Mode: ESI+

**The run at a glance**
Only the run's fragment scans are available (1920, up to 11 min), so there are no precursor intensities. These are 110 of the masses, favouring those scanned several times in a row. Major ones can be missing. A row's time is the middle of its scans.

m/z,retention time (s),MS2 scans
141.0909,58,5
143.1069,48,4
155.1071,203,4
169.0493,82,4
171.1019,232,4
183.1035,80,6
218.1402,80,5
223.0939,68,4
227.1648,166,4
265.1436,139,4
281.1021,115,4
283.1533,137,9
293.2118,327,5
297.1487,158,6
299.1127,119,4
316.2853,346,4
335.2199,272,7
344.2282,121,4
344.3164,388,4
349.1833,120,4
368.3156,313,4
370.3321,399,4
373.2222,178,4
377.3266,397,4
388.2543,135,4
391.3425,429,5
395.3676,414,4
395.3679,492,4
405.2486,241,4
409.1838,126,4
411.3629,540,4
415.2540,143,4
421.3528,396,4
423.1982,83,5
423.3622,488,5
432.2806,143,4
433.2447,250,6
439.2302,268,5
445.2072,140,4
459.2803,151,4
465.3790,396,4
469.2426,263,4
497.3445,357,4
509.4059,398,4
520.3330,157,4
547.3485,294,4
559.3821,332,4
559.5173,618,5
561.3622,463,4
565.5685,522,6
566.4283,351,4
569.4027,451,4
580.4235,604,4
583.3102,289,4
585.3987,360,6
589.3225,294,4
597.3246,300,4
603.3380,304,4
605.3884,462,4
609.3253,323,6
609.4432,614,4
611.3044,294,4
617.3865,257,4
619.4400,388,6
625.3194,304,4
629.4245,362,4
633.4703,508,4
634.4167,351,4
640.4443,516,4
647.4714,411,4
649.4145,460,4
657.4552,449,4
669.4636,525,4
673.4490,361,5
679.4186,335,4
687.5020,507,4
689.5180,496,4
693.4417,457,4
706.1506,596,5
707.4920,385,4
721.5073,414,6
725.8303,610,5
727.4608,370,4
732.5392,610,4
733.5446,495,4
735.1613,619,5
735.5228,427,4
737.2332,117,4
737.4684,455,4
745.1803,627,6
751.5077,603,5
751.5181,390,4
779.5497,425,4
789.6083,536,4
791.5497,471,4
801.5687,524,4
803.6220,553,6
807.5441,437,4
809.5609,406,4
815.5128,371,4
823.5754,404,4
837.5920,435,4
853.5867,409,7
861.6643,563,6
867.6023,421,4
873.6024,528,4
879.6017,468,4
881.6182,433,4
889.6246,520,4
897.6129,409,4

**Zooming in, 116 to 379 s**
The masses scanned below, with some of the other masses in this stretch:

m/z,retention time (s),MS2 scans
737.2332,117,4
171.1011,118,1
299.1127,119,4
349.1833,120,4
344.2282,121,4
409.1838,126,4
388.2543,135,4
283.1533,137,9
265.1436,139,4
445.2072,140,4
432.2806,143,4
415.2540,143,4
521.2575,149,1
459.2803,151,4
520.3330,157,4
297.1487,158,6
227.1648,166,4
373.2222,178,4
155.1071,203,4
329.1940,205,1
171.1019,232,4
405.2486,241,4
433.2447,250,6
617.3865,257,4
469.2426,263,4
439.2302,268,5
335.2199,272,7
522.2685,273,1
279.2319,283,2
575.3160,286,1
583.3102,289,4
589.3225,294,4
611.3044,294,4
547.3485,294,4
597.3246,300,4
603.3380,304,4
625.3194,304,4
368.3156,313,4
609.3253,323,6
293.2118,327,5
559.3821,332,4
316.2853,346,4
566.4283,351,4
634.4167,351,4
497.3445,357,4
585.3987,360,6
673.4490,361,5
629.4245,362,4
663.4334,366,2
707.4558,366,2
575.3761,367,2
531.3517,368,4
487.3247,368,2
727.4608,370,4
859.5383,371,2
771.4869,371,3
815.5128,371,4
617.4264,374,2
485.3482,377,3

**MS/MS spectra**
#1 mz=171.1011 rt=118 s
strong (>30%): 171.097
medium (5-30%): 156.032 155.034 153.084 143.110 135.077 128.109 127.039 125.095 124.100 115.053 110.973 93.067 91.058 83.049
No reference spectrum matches. Formula: undetermined. Precursor loses CH2O2 to 125.095. Small ions: 127.039 C6H7O3+, 83.049 C5H7O+.

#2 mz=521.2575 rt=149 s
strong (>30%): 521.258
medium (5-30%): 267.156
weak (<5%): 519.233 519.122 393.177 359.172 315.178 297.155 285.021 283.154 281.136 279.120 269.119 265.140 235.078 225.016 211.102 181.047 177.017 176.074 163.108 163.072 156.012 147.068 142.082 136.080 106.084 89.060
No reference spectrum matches. Formula: undetermined. Small ions: 163.108 C6H15N2O3+, 89.060 C4H9O2+.

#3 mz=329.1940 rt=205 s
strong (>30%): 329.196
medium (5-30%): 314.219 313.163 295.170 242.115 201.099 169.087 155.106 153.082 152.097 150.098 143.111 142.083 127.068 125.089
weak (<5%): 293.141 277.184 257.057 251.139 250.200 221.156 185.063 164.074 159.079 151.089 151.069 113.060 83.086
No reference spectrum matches. Formula: undetermined. Small ions: 83.086 C6H11+.

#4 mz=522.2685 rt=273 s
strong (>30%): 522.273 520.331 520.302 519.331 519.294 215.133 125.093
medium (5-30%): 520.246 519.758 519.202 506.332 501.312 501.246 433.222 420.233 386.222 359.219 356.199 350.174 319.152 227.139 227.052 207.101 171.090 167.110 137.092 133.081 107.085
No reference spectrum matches. Formula: undetermined. Small ions: 107.085 C8H11+.

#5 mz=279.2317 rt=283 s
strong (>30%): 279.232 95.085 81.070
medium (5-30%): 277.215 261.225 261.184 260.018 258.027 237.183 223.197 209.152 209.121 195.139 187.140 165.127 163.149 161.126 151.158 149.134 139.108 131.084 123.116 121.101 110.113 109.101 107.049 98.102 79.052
Ion formula C18H31O2+; adduct and structure open.

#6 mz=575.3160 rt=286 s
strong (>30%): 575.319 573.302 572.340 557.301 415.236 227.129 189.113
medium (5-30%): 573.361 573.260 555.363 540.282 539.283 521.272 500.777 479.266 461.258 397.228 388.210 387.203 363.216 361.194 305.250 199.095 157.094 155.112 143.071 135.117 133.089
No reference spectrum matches. Formula: undetermined. Small ions: 143.071 C7H11O3+, 135.117 C10H15+.

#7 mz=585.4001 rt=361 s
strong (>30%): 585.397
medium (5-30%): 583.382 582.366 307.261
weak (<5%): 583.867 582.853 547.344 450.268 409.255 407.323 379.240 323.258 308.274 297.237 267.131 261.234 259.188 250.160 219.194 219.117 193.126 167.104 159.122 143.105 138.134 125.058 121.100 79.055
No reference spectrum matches. Formula: undetermined. Small ions: 79.055 C6H7+.

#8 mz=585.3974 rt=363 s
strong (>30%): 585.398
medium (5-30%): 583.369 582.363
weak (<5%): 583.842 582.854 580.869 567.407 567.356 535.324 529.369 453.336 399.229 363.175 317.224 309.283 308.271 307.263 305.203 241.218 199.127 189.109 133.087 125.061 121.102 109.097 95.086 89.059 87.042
Best ion formula, uncertain: C30H58NaO9+. This spectrum alone may not be enough to confirm it.

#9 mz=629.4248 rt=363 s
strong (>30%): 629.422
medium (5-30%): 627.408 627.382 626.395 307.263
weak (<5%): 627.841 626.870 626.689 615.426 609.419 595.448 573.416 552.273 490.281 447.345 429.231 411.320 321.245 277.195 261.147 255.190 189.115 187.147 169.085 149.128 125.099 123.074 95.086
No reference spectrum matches. Formula: undetermined. Precursor loses HF to 609.419. Small ions: 95.086 C7H11+.

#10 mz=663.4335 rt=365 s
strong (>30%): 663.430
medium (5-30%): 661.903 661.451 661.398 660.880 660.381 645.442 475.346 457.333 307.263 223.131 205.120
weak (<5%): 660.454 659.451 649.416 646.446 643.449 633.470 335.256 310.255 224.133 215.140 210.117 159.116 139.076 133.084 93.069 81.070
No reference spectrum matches. Formula: undetermined. Small ions: 159.116 C12H15+, 93.069 C7H9+, 81.070 C6H9+.

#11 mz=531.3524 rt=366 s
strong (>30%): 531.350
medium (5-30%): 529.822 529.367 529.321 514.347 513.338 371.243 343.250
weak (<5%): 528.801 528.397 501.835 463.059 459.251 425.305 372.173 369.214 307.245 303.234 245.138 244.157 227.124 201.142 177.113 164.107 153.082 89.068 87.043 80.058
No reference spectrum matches. Formula: undetermined.

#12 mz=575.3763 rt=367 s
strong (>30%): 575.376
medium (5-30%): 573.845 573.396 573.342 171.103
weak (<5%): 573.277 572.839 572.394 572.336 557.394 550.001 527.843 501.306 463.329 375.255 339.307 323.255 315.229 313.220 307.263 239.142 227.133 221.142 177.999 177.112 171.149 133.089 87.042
Best ion formula, uncertain: C28H56NaO10+. This scan alone may not settle the call.

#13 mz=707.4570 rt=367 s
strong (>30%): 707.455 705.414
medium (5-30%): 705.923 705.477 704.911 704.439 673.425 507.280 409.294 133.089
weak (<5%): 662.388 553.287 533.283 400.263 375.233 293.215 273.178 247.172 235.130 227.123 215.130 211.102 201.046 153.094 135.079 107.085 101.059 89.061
Best ion formula, uncertain: C34H68NaO13+. This scan alone may not settle the call.

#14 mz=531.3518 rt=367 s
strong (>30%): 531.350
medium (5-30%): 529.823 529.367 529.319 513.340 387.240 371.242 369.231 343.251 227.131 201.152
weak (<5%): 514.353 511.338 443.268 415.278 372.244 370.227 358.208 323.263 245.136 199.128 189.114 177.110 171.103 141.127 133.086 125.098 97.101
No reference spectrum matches. Formula: undetermined. Small ions: 133.086 C6H13O3+, 97.101 C7H13+.

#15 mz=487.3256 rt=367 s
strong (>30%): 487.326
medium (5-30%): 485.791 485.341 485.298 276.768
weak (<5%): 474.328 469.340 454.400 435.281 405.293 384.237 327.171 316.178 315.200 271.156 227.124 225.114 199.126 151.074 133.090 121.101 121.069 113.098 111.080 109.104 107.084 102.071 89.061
Best ion formula, uncertain: C24H48NaO8+. This ion alone may not settle the call.

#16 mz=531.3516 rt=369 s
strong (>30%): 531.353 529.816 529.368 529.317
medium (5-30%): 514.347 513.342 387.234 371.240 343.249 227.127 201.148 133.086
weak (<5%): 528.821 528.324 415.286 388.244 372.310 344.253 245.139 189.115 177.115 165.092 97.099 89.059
Best ion formula, uncertain: C26H52NaO9+. This ion alone may not settle the call. Some main peaks are unassigned, so the spectrum may be mixed.

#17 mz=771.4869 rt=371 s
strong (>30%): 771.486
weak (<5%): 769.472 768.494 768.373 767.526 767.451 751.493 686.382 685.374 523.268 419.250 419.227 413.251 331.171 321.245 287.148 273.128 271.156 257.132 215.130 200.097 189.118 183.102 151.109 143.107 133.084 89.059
Best ion formula, uncertain: C41H71O13+. This scan alone may not settle the call.

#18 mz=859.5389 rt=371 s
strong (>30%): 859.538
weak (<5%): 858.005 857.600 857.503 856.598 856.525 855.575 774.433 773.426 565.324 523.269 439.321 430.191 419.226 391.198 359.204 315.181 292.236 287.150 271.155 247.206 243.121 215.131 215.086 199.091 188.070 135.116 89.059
Best ion formula, uncertain: C43H80NaO15+. This scan alone may not settle the call.

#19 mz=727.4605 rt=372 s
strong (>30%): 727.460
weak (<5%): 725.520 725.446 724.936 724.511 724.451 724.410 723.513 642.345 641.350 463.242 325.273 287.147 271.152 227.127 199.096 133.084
Best ion formula, uncertain: C39H67O12+. This scan alone may not settle the call.

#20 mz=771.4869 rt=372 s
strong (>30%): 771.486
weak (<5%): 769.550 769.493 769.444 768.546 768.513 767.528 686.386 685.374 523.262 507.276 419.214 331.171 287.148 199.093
Best ion formula, uncertain: C41H71O13+. This scan alone may not settle the call.

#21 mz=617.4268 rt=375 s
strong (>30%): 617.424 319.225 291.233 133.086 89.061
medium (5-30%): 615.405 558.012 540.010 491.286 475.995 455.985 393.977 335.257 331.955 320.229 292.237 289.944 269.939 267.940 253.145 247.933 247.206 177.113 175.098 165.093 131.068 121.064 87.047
Best ion formula, uncertain: C33H61O10+.

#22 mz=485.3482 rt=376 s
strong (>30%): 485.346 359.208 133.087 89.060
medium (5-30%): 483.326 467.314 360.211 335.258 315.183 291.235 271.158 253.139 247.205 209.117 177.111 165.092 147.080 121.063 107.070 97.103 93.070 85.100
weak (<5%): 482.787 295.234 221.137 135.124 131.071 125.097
[M+H]+ of C27H48O7; a weak lead is CCCCCCCCCc1ccc(OCCOCCOCCOCCOCCOCCO)cc1 or something close to it. Confidence 0.50. Likely class: Benzene and substituted derivatives. This scan alone may not settle the call.
Peak formulas, by exact mass: 485.346: C27H49O7+ precursor | 359.208: C18H31O7+ | 335.258: C21H35O3+ | 247.205: C17H27O+ | 209.117: C12H17O3+ | 165.092: C10H13O2+ | 131.071: C6H11O3+ | 125.097: C8H13O+ | 107.070: C4H11O3+ | 93.070: C7H9+
Structure candidates for C27H48O7 [M+H]+, most likely first: CCCCCCCCCc1ccc(OCCOCCOCCOCCOCCOCCO)cc1: 0.11 | CCCCCCC(C)(C)c1ccc(OCCOCCOCCOCCOCCOCCO)cc1: 0.10 | other: 0.79

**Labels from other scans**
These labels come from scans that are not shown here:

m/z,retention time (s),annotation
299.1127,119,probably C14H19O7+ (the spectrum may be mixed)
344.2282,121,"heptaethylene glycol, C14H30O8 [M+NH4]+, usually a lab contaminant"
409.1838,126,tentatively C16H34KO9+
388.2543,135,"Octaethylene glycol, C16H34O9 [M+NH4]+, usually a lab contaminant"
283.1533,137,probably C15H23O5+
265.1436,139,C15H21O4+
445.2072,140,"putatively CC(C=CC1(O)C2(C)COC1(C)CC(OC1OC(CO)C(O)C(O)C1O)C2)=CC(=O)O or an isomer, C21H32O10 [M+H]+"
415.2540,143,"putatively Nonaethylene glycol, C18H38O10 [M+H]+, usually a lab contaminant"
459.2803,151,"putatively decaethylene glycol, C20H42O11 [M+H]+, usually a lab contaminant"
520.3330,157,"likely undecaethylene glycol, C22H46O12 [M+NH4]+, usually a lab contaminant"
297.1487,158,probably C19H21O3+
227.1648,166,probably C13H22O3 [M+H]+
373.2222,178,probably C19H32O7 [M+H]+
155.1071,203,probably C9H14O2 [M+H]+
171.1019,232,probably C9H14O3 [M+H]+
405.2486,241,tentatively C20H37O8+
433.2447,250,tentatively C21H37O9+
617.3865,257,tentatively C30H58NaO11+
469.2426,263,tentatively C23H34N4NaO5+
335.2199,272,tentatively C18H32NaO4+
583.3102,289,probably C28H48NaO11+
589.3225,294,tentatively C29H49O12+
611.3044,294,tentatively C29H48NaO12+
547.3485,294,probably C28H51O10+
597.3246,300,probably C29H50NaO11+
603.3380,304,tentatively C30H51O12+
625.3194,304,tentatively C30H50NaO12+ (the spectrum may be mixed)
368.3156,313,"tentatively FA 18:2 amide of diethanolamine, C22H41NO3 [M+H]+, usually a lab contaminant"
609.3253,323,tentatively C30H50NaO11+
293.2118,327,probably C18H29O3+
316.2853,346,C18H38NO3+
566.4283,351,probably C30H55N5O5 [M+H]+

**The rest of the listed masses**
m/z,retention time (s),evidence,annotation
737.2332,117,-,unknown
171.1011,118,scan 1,unknown
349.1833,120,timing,"probably [M+Na]+ of the molecule that gives 344.2282 (heptaethylene glycol), usually a lab contaminant"
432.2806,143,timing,"probably [M+NH4]+ of the molecule that gives 415.2540 (putatively Nonaethylene glycol), usually a lab contaminant"
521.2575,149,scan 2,unknown
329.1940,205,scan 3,unknown
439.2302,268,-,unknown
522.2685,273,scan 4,unknown
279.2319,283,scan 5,probably C18H31O2+
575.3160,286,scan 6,unknown
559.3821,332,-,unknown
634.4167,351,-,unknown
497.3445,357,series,"probably an ethoxylated polymer, in a series with steps of C2H4O"
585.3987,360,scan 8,"tentatively C30H58NaO9+, in a PEG-type series, so probably a contaminant"
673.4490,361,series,"probably an ethoxylated polymer, in a series with steps of C2H4O"
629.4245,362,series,"probably an ethoxylated polymer, in a series with steps of C2H4O"
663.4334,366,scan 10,unknown
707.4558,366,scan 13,tentatively C34H68NaO13+
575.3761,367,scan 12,"tentatively C28H56NaO10+, in a PEG-type series, so probably a contaminant"
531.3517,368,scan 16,"tentatively C26H52NaO9+ (the spectrum may be mixed), in a PEG-type series, so probably a contaminant"
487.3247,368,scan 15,"tentatively C24H48NaO8+, in a PEG-type series, so probably a contaminant"
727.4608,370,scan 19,"tentatively C39H67O12+, in a PEG-type series, so probably a contaminant"
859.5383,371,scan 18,"tentatively C43H80NaO15+, in a PEG-type series, so probably a contaminant"
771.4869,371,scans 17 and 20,"tentatively C41H71O13+, in a PEG-type series, so probably a contaminant"
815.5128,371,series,"probably an ethoxylated polymer, in a series with steps of C2H4O"
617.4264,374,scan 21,"tentatively C33H61O10+, in a PEG-type series, so probably a contaminant"
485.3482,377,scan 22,"tentatively CCCCCCCCCc1ccc(OCCOCCOCCOCCOCCOCCO)cc1 or an isomer, C27H48O7 [M+H]+, usually a lab contaminant"

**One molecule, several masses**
- At 121 s, 2 masses probably come from one molecule, heptaethylene glycol (C14H30O8), usually a lab contaminant: 344.2282 [M+NH4]+ and 349.1833 [M+Na]+.
- At 143 s, 2 masses probably come from one molecule, putatively Nonaethylene glycol (C18H38O10), usually a lab contaminant: 415.2540 [M+H]+ and 432.2806 [M+NH4]+.